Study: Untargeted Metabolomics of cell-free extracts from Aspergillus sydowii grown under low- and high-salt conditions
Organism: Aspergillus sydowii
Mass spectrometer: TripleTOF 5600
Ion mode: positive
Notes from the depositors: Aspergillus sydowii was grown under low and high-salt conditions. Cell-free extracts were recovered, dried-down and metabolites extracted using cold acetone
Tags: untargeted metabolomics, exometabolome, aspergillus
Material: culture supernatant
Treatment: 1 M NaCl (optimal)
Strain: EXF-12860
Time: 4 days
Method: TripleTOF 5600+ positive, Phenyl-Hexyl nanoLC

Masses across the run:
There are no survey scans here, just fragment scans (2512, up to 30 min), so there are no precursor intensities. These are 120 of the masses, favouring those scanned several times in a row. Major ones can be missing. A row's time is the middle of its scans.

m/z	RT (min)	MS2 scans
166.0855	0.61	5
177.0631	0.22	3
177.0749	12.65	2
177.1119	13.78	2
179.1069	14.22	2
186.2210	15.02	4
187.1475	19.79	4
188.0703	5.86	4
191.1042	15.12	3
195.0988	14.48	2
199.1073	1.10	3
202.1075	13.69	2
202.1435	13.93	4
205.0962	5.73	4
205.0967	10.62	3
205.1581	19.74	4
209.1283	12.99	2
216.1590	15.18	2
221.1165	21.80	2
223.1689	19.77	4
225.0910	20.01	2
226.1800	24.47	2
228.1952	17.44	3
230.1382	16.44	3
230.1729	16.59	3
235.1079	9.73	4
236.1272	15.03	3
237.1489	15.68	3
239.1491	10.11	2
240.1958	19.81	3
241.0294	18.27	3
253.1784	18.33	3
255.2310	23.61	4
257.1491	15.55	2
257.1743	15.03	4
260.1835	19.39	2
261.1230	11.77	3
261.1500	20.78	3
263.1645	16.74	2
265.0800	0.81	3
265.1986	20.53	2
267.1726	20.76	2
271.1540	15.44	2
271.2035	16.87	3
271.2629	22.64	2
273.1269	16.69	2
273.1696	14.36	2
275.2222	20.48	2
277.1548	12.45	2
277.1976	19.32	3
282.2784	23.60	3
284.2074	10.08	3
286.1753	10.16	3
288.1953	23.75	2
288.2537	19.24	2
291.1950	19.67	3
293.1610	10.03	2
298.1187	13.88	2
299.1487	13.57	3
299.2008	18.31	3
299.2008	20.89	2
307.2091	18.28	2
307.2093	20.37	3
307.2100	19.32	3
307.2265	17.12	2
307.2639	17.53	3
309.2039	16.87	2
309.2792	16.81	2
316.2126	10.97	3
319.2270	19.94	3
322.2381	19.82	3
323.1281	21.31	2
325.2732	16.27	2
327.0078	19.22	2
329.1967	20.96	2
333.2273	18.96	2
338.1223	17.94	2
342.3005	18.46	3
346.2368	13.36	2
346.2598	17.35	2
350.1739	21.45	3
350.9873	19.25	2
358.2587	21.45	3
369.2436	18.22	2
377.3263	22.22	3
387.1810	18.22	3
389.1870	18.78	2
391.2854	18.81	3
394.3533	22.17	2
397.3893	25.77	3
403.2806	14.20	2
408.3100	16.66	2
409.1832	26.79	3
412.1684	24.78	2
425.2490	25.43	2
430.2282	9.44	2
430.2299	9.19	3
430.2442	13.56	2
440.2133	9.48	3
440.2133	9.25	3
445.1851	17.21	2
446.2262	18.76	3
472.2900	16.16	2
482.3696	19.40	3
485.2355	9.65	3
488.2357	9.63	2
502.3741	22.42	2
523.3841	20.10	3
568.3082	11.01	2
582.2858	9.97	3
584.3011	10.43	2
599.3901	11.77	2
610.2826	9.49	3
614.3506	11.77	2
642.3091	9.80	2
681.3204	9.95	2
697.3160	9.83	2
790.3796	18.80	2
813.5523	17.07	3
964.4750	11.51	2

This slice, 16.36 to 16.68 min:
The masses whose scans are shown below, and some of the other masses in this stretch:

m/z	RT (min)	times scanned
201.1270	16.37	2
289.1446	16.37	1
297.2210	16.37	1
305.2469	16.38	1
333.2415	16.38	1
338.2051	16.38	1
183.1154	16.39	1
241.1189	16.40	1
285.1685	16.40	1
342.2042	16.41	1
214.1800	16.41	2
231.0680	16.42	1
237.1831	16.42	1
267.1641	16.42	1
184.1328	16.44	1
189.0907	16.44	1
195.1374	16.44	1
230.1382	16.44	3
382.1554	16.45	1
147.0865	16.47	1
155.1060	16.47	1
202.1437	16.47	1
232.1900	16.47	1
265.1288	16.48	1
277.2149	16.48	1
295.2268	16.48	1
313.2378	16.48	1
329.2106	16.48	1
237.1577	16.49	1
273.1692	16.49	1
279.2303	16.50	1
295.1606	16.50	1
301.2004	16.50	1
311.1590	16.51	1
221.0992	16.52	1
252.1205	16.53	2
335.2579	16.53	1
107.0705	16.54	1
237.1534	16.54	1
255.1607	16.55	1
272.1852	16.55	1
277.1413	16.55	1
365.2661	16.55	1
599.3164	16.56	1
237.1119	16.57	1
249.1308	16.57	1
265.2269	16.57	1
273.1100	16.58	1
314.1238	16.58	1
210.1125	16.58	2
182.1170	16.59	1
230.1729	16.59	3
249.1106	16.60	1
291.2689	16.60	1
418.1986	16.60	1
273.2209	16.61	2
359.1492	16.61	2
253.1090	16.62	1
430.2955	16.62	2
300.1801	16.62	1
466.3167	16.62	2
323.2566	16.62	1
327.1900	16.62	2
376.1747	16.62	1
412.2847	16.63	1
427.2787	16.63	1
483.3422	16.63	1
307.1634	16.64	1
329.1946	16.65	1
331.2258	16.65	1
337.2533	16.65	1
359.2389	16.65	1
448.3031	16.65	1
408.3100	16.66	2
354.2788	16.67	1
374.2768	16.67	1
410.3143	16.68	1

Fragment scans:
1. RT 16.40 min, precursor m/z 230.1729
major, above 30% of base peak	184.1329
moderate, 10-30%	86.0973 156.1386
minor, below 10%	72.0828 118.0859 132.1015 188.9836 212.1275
Likely formula C12H23NO3 ([M+H]+, ion C12H24NO3+). (p = 0.76). Likely class: Carboxylic acids and derivatives.
Annotated peaks: 184.1329: C10H18NO2+ (loss of C2H6O) | 156.1386: C9H18NO+ (loss of C3H6O2) | 132.1015: C6H14NO2+ (loss of C6H10O) | 86.0973: C5H12N+

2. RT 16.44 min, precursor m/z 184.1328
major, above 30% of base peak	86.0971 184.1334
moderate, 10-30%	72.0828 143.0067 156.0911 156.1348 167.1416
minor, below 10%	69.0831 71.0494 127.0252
Best ion formula, uncertain: C10H18NO2+.

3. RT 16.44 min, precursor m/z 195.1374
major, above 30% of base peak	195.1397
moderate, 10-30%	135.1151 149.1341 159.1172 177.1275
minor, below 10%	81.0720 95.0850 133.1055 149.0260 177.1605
Composition C12H19O2+; not identified further. (p = 1.00).
Annotated peaks: 195.1397: precursor | 177.1275: C12H17O+ (loss of H2O) | 159.1172: C12H15+ (loss of 2 H2O) | 149.1341: C11H17+ (loss of CH2O2) | 95.0850: C7H11+

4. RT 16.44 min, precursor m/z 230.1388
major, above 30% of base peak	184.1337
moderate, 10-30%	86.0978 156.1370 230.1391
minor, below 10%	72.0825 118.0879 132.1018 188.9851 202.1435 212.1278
Likely formula C11H19NO4 ([M+H]+, ion C11H20NO4+). (p = 0.99).
Annotated peaks: 230.1391: precursor | 212.1278: C11H18NO3+ (loss of H2O) | 184.1337: C10H18NO2+ (loss of CH2O2) | 156.1370: C9H18NO+ (loss of C2H2O3) | 132.1018: C6H14NO2+ (loss of C5H6O2) | 86.0978: C5H12N+

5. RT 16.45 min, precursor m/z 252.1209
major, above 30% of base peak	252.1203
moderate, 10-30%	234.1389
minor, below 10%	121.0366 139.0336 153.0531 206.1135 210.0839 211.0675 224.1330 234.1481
Composition C11H19NNaO4+; not identified further. This ion alone may not settle the call.

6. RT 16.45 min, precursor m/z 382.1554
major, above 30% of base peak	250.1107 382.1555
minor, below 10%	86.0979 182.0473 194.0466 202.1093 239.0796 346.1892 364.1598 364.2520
Likely formula C16H23N5O4S ([M+H]+, ion C16H24N5O4S+). (p = 0.75).
Possible structures for C16H23N5O4S [M+H]+ (probability): CSc1nc(NCC=C(C)C)c2ncn(C3OC(CO)C(O)C3O)c2n1, p=0.38 | C=C(C)CCNc1nc(SC)nc2c1ncn2C1OC(CO)C(O)C1O, p=0.09 | C=CCCCCSc1nc(N)c2ncn(C3OC(CO)C(O)C3O)c2n1, p=0.07 | CSc1nc2c(NCC=C(C)C)ncnc2n1C1OC(CO)C(O)C1O, p=0.06 | not listed, p=0.40

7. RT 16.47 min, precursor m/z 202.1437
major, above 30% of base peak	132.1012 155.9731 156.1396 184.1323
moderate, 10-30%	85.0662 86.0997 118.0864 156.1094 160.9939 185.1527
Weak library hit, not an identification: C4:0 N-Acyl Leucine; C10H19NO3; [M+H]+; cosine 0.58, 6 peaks. Tentative formulas, best first: C10H20NO3+, score 0.92. If right, neutral C10H19NO3, [M+H]+. Assuming C10H20NO3+: assigned ions: 184.1323 C10H18NO2+, 156.1396 C9H18NO+, 132.1012 C6H14NO2+, 118.0864 C5H12NO2+, 85.0662 C5H9O+. Losses from the precursor: H2O to 184.1323, CH2O2 to 156.1396.

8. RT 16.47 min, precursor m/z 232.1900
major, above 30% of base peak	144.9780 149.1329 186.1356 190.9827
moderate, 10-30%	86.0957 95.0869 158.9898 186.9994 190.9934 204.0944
Low-mass fragments fit 86.0957 C5H12N+.

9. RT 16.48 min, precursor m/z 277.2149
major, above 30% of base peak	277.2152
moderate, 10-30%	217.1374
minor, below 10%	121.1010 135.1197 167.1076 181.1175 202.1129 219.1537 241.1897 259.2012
Best ion formula, uncertain: C18H29O2+. This ion alone may not settle the call.

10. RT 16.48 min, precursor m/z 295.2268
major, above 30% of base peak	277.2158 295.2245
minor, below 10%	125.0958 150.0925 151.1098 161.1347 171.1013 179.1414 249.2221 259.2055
Composition C18H31O3+; not identified further. (p = 1.00). Likely class: Fatty Acyls.
Annotated peaks: 295.2245: precursor | 277.2158: C18H29O2+ (loss of H2O) | 259.2055: C18H27O+ (loss of 2 H2O) | 249.2221: C17H29O+ (loss of CH2O2) | 179.1414: C12H19O+ | 171.1013: C9H15O3+ | 125.0958: C8H13O+

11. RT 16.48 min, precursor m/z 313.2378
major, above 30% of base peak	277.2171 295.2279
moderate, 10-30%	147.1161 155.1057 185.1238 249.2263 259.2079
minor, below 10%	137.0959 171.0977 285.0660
Composition C18H33O4+; not identified further. This ion alone may not settle the call. (p = 0.95).
Annotated peaks: 295.2279: C18H31O3+ (loss of H2O) | 277.2171: C18H29O2+ (loss of 2 H2O) | 259.2079: C18H27O+ (loss of 3 H2O) | 155.1057: C9H15O2+ | 147.1161: C11H15+ | 137.0959: C9H13O+

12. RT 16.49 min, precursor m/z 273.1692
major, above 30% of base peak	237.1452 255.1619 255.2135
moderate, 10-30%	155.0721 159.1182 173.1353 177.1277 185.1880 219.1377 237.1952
Best ion formula, uncertain: C14H25O5+.

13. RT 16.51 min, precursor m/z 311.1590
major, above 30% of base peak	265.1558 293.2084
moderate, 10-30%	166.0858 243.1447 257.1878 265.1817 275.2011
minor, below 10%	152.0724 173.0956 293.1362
Best ion formula, uncertain: C13H24N2NaO5+. This spectrum alone may not be enough to confirm it.

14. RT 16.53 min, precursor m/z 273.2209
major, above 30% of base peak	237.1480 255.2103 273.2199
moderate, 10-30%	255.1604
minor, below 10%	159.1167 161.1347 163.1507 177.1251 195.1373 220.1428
Likely formula C19H28O ([M+H]+, ion C19H29O+). (p = 0.81).
Possible structures (probability): 5a-Androst-3-en-17-one, CC12CCC3C(CCC4C=CCCC43C)C1CCC2=O as [M+H]+, p=0.07 | Dihydrotestosterone, CC12CCC3C(CCC4CC(=O)CCC43C)C1CCC2O as [M+H-H2O]+, p=0.05 | Androsterone, CC12CCC3C(CCC4CC(O)CCC43C)C1CCC2=O as [M+H-H2O]+, p=0.03 | not listed, p=0.85
Annotated peaks: 273.2199: precursor | 255.2103: C19H27+ (loss of H2O) | 159.1167: C12H15+

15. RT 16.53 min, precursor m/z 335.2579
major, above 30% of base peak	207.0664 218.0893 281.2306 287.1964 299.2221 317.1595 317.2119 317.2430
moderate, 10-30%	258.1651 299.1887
Best ion formula, uncertain: C21H35O3+.

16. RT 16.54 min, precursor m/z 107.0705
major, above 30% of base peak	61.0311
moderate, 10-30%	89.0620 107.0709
Likely formula C4H10O3 ([M+H]+, ion C4H11O3+). Some main peaks are unassigned, so the spectrum may be mixed.

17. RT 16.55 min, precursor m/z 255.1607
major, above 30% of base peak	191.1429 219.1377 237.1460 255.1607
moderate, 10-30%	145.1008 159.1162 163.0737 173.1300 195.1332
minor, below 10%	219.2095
Likely formula C14H22O4 ([M+H]+, ion C14H23O4+). (p = 0.90).
Annotated peaks: 255.1607: precursor | 219.1377: C14H19O2+ (loss of 2 H2O) | 191.1429: C13H19O+ (loss of CH2O2 + H2O) | 159.1162: C12H15+ | 145.1008: C11H13+

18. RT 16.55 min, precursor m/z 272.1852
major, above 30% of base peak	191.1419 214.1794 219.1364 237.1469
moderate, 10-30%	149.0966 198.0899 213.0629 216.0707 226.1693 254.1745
Comes out with scan 17, and together they fit one molecule, C14H22O4, as [M+H]+ there and [M+NH4]+ here. So this ion is probably C14H26NO4+.
Annotated peaks: 254.1745: C14H24NO3+ (loss of H2O) | 237.1469: C14H21O3+ (loss of H2O + NH3) | 219.1364: C14H19O2+ (loss of 2 H2O + NH3) | 214.1794: C12H24NO2+ (loss of C2H2O2) | 191.1419: C13H19O+ | 149.0966: C10H13O+

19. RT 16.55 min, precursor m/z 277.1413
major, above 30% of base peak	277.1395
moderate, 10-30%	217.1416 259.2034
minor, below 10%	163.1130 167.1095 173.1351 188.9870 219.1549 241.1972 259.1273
Comes out with scan 17, and the two masses fit one molecule, C14H22O4, as [M+H]+ there and [M+Na]+ here. So this ion is probably C14H22NaO4+.

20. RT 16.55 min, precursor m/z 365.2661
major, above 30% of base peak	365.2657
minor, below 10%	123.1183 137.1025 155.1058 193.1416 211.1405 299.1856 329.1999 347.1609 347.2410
Low-mass fragments fit 123.1183 C9H15+.

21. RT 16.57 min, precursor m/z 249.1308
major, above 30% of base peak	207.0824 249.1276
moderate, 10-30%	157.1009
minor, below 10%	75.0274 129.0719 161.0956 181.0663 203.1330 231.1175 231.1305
Tentative formulas, best first: C15H21OS+, score 0.50. Assuming C15H21OS+: assigned ions: 207.0824 C12H15OS+, 161.0956 C11H13O+, 157.1009 C12H13+, 129.0719 C7H13S+, 75.0274 C3H7S+. Losses from the precursor: C3H6 to 207.0824.

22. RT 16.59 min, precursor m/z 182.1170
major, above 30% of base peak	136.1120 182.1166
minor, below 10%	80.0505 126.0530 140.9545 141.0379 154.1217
Likely formula C10H15NO2 ([M+H]+, ion C10H16NO2+). (p = 0.77).
Annotated peaks: 182.1166: precursor | 154.1217: C9H16NO+ (loss of CO) | 136.1120: C9H14N+ (loss of CH2O2) | 80.0505: C5H6N+

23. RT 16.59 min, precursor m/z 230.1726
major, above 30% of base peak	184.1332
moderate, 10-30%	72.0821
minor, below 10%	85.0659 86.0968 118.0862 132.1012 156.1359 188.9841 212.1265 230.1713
Likely formula C12H23NO3 ([M+H]+, ion C12H24NO3+). (p = 0.76). Likely class: Carboxylic acids and derivatives.
Annotated peaks: 184.1332: C10H18NO2+ (loss of C2H6O) | 132.1012: C6H14NO2+ (loss of C6H10O) | 118.0862: C5H12NO2+ | 85.0659: C5H9O+ | 72.0821: C4H10N+

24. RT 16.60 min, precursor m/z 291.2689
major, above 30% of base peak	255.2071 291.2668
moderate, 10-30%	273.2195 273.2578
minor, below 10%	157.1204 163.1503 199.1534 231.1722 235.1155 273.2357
Best ion formula, uncertain: C20H35O+.

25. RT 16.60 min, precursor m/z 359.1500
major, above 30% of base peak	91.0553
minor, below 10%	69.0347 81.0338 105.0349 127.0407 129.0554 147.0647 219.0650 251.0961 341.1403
Likely formula C20H22O6 ([M+H]+, ion C20H23O6+). (p = 0.83).
Annotated peaks: 341.1403: C20H21O5+ (loss of H2O) | 147.0647: C6H11O4+ | 129.0554: C6H9O3+ | 127.0407: C6H7O3+ | 105.0349: C7H5O+ | 91.0553: C7H7+ | 81.0338: C5H5O+

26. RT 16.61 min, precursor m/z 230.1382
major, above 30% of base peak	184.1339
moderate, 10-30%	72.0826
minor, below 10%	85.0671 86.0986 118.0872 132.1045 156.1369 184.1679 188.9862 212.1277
Tentative formulas, best first: C11H20NO4+, score 0.91. If right, neutral C11H19NO4, [M+H]+. Assuming C11H20NO4+: peaks explained: 212.1277 C11H18NO3+, 184.1339 C10H18NO2+, 118.0872 C5H12NO2+. Losses from the precursor: CH2O2 to 184.1339.

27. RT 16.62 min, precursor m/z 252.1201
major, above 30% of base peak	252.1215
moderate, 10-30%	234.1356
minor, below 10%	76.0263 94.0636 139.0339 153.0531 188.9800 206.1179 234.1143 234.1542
Composition C11H19NNaO4+; not identified further. This ion alone may not settle the call.

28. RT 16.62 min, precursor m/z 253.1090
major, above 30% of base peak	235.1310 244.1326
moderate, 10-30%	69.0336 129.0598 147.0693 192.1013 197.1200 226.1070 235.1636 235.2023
Unknown.

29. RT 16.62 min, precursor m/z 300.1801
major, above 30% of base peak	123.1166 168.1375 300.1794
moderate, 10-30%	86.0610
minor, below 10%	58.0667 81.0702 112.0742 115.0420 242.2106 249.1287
Tentative formulas, best first: C15H26NO5+, score 0.68. Assuming C15H26NO5+: peaks explained: 168.1375 C10H18NO+, 123.1166 C9H15+, 86.0610 C4H8NO+. Losses from the precursor: C5H8O4 to 168.1375.

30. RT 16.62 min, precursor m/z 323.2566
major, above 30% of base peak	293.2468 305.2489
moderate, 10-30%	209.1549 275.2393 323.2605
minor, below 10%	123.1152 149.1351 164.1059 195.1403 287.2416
Composition C20H35O3+; not identified further. (p = 0.90).
Annotated peaks: 323.2605: precursor | 305.2489: C20H33O2+ (loss of H2O) | 293.2468: C19H33O2+ (loss of CH2O) | 275.2393: C19H31O+ (loss of CH4O2) | 209.1549: C13H21O2+

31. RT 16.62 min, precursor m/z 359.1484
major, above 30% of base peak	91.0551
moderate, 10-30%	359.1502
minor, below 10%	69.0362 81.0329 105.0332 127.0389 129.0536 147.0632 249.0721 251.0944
Likely formula C20H22O6 ([M+H]+, ion C20H23O6+). A better scan would help confirm this. (p = 0.76).
Possible structures for C20H22O6 [M+H]+ (probability): OCC(O)C1OC(c2ccccc2)OC2COC(c3ccccc3)OC21, p=0.24 | OCC1OC(c2ccccc2)OC2C(CO)OC(c3ccccc3)OC12, p=0.09 | OC1C(OCc2ccccc2)OC2COC(c3ccccc3)OC2C1O, p=0.08 | OC1OC2COC(c3ccccc3)OC2C(OCc2ccccc2)C1O, p=0.04 | OCC1OC(c2ccccc2)OC2C(O)COC(c3ccccc3)OC12, p=0.04 | not listed, p=0.51
Annotated peaks: 359.1502: precursor | 129.0536: C6H9O3+ | 105.0332: C7H5O+ | 91.0551: C7H7+

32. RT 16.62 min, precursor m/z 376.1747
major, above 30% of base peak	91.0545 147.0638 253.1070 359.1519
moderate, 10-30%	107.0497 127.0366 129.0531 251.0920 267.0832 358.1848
Appears at about the same time as scan 25, and together they fit one molecule, C20H22O6, as [M+H]+ there and [M+NH4]+ here. The ion is then C20H26NO6+.
Possible structures for C20H22O6 [M+NH4]+ (probability): OCC(O)C1OC(c2ccccc2)OC2COC(c3ccccc3)OC21, p=0.16 | OCC1OC(c2ccccc2)OC2COC(c3ccccc3)OC2C1O, p=0.06 | OCC1OC(c2ccccc2)OCC2OC(c3ccccc3)OC2C1O, p=0.05 | OC1COC(c2ccccc2)OCC2OC(c3ccccc3)OC2C1O, p=0.05 | OCC1OC(c2ccccc2)OC2C(CO)OC(c3ccccc3)OC12, p=0.04 | not listed, p=0.64
Annotated peaks: 359.1519: C20H23O6+ (loss of NH3) | 253.1070: C13H17O5+ | 251.0920: C13H15O5+ | 147.0638: C6H11O4+ | 129.0531: C6H9O3+ | 107.0497: C7H7O+ | 91.0545: C7H7+

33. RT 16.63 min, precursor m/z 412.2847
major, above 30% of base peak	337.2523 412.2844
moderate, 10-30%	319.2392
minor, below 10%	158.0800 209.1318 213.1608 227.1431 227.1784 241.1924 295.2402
Composition C26H38NO3+; not identified further. (p = 1.00). Likely class: Steroids and steroid derivatives. May be an in-source fragment.
Annotated peaks: 412.2844: precursor | 337.2523: C24H33O+ (loss of C2H5NO2) | 319.2392: C24H31+ (loss of C2H7NO3) | 295.2402: C22H31+ | 227.1784: C17H23+ | 227.1431: C16H19O+ | 209.1318: C16H17+ | 158.0800: C7H12NO3+

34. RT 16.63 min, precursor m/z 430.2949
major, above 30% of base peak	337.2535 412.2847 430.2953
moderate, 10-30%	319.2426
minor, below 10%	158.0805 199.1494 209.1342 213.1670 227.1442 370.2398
[M+H-2H2O]+ of C26H43NO6, probably glycocholic acid, CC(CCC(=O)NCC(=O)O)C1CCC2C3C(O)CC4CC(O)CCC4(C)C3CC(O)C12C. (p = 0.87). Likely class: Steroids and steroid derivatives.
Possible structures for C26H43NO6 [M+H-2H2O]+ (probability): glycocholic acid, CC(CCC(=O)NCC(=O)O)C1CCC2C3C(O)CC4CC(O)CCC4(C)C3CC(O)C12C, p=0.87 | not listed, p=0.13
Annotated peaks: 430.2953: precursor | 412.2847: C26H38NO3+ (loss of H2O) | 337.2535: C24H33O+ (loss of C2H7NO3) | 319.2426: C24H31+ | 209.1342: C16H17+

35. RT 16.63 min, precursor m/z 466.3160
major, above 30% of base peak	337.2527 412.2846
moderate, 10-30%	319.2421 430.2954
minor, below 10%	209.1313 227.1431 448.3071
Appears at about the same time as scan 34, and together they fit one molecule, C26H43NO6, as [M+H-2H2O]+ there and [M+H]+ here. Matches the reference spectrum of glycocholic acid. Formula C26H43NO6, ion [M+H]+, structure CC(CCC(=O)NCC(=O)O)C1CCC2C3C(O)CC4CC(O)CCC4(C)C3CC(O)C12C.
Annotated peaks: 430.2954: C26H40NO4+ (loss of 2 H2O) | 412.2846: C26H38NO3+ (loss of 3 H2O) | 337.2527: C24H33O+ | 319.2421: C24H31+ | 227.1431: C16H19O+ | 209.1313: C16H17+

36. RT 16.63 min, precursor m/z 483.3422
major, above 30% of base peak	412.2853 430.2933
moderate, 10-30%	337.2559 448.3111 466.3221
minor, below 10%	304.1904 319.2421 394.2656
Appears at about the same time as scan 34, and together they fit one molecule, C26H43NO6, as [M+H-2H2O]+ there and [M+NH4]+ here. [M+NH4]+ of C26H43NO6; best candidate, uncertain: glycocholic acid, CC(CCC(=O)NCC(=O)O)C1CCC2C3C(O)CC4CC(O)CCC4(C)C3CC(O)C12C. (p = 0.69).
Possible structures for C26H43NO6 [M+NH4]+ (probability): glycocholic acid, CC(CCC(=O)NCC(=O)O)C1CCC2C3C(O)CC4CC(O)CCC4(C)C3CC(O)C12C, p=0.69 | glycohyocholic acid, CC(CCC(=O)NCC(=O)O)C1CCC2C3C(O)C(O)C4CC(O)CCC4(C)C3CCC12C, p=0.05 | not listed, p=0.26
Annotated peaks: 430.2933: C26H40NO4+ (loss of 2 H2O + NH3) | 412.2853: C26H38NO3+ | 319.2421: C24H31+

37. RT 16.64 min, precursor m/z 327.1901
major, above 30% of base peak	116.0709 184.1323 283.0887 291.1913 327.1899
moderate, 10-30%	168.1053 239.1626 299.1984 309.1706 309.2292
Likely formula C16H26N2O5 ([M+H]+, ion C16H27N2O5+). A better scan would help confirm this. (p = 0.77).
Annotated peaks: 327.1899: precursor | 299.1984: C15H27N2O4+ (loss of CO) | 184.1323: C10H18NO2+ | 116.0709: C5H10NO2+

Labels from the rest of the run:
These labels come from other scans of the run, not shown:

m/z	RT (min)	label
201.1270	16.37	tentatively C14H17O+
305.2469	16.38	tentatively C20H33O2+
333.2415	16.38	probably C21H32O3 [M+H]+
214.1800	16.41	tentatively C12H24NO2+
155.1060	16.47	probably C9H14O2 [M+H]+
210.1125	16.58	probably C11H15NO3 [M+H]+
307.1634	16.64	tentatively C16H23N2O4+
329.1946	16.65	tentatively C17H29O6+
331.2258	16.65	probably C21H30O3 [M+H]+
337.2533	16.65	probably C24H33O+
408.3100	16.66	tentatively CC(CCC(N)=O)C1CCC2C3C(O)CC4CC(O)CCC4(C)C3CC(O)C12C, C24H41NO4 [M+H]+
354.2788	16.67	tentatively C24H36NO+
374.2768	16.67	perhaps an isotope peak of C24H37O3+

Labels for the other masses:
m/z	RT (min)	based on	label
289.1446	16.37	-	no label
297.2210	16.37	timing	probably [M+H-2H2O]+ of the molecule that gives 333.2415 (C21H32O3)
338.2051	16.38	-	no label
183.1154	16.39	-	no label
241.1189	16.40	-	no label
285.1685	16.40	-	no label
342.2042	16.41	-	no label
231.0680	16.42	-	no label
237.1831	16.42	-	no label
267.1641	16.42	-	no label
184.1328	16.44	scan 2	tentatively C10H18NO2+
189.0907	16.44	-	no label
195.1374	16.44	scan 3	C12H19O2+
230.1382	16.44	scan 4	probably C11H19NO4 [M+H]+
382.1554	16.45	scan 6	probably C16H23N5O4S [M+H]+
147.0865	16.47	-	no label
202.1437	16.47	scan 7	no label
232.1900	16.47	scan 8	no label
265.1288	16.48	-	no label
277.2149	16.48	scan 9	tentatively C18H29O2+
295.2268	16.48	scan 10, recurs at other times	C18H31O3+ (perhaps background, or a peak's tail)
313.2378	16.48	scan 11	probably C18H33O4+
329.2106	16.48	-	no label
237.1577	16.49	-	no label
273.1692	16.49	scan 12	tentatively C14H25O5+
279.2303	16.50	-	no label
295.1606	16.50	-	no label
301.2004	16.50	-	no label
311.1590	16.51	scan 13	tentatively C13H24N2NaO5+
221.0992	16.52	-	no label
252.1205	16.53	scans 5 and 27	probably C11H19NNaO4+
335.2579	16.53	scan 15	tentatively C21H35O3+
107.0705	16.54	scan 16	probably C4H10O3 [M+H]+ (the spectrum may be mixed)
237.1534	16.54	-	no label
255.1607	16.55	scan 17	probably C14H22O4 [M+H]+
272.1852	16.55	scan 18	tentatively C14H26NO4+
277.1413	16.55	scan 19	probably C14H22NaO4+
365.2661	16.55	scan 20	no label
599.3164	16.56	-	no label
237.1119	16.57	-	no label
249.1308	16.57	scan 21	no label
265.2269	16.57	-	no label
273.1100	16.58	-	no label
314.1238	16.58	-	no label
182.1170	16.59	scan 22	probably C10H15NO2 [M+H]+
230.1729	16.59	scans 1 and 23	probably C12H23NO3 [M+H]+
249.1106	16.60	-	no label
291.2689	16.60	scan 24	tentatively C20H35O+
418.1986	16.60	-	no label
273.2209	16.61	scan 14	probably C19H28O [M+H]+
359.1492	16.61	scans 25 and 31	probably C20H22O6 [M+H]+
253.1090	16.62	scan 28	no label
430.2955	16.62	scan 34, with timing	probably [M+H-2H2O]+ of the molecule that gives 466.3167 (putatively glycocholic acid)
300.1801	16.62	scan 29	no label
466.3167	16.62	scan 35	putatively glycocholic acid, C26H43NO6 [M+H]+
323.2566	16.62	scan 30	C20H35O3+
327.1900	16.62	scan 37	probably C16H26N2O5 [M+H]+
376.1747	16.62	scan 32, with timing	probably [M+NH4]+ of the molecule that gives 359.1492 (C20H22O6)
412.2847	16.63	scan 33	C26H38NO3+
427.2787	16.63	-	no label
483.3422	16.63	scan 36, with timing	probably [M+NH4]+ of the molecule that gives 466.3167 (putatively glycocholic acid)
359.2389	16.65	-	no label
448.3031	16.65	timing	probably [M+H-H2O]+ of the molecule that gives 466.3167 (putatively glycocholic acid)
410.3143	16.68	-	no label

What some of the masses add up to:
- At 16.38 min, 2 masses probably come from one molecule, C21H32O3: 333.2415 [M+H]+ and 297.2210 [M+H-2H2O]+.
- At 16.61 min, 2 masses probably come from one molecule, C20H22O6: 359.1492 [M+H]+ and 376.1747 [M+NH4]+.
- At 16.62 min, 4 masses probably come from one molecule, putatively glycocholic acid (C26H43NO6): 466.3167 [M+H]+, 483.3422 [M+NH4]+, 448.3031 [M+H-H2O]+ and 430.2955 [M+H-2H2O]+.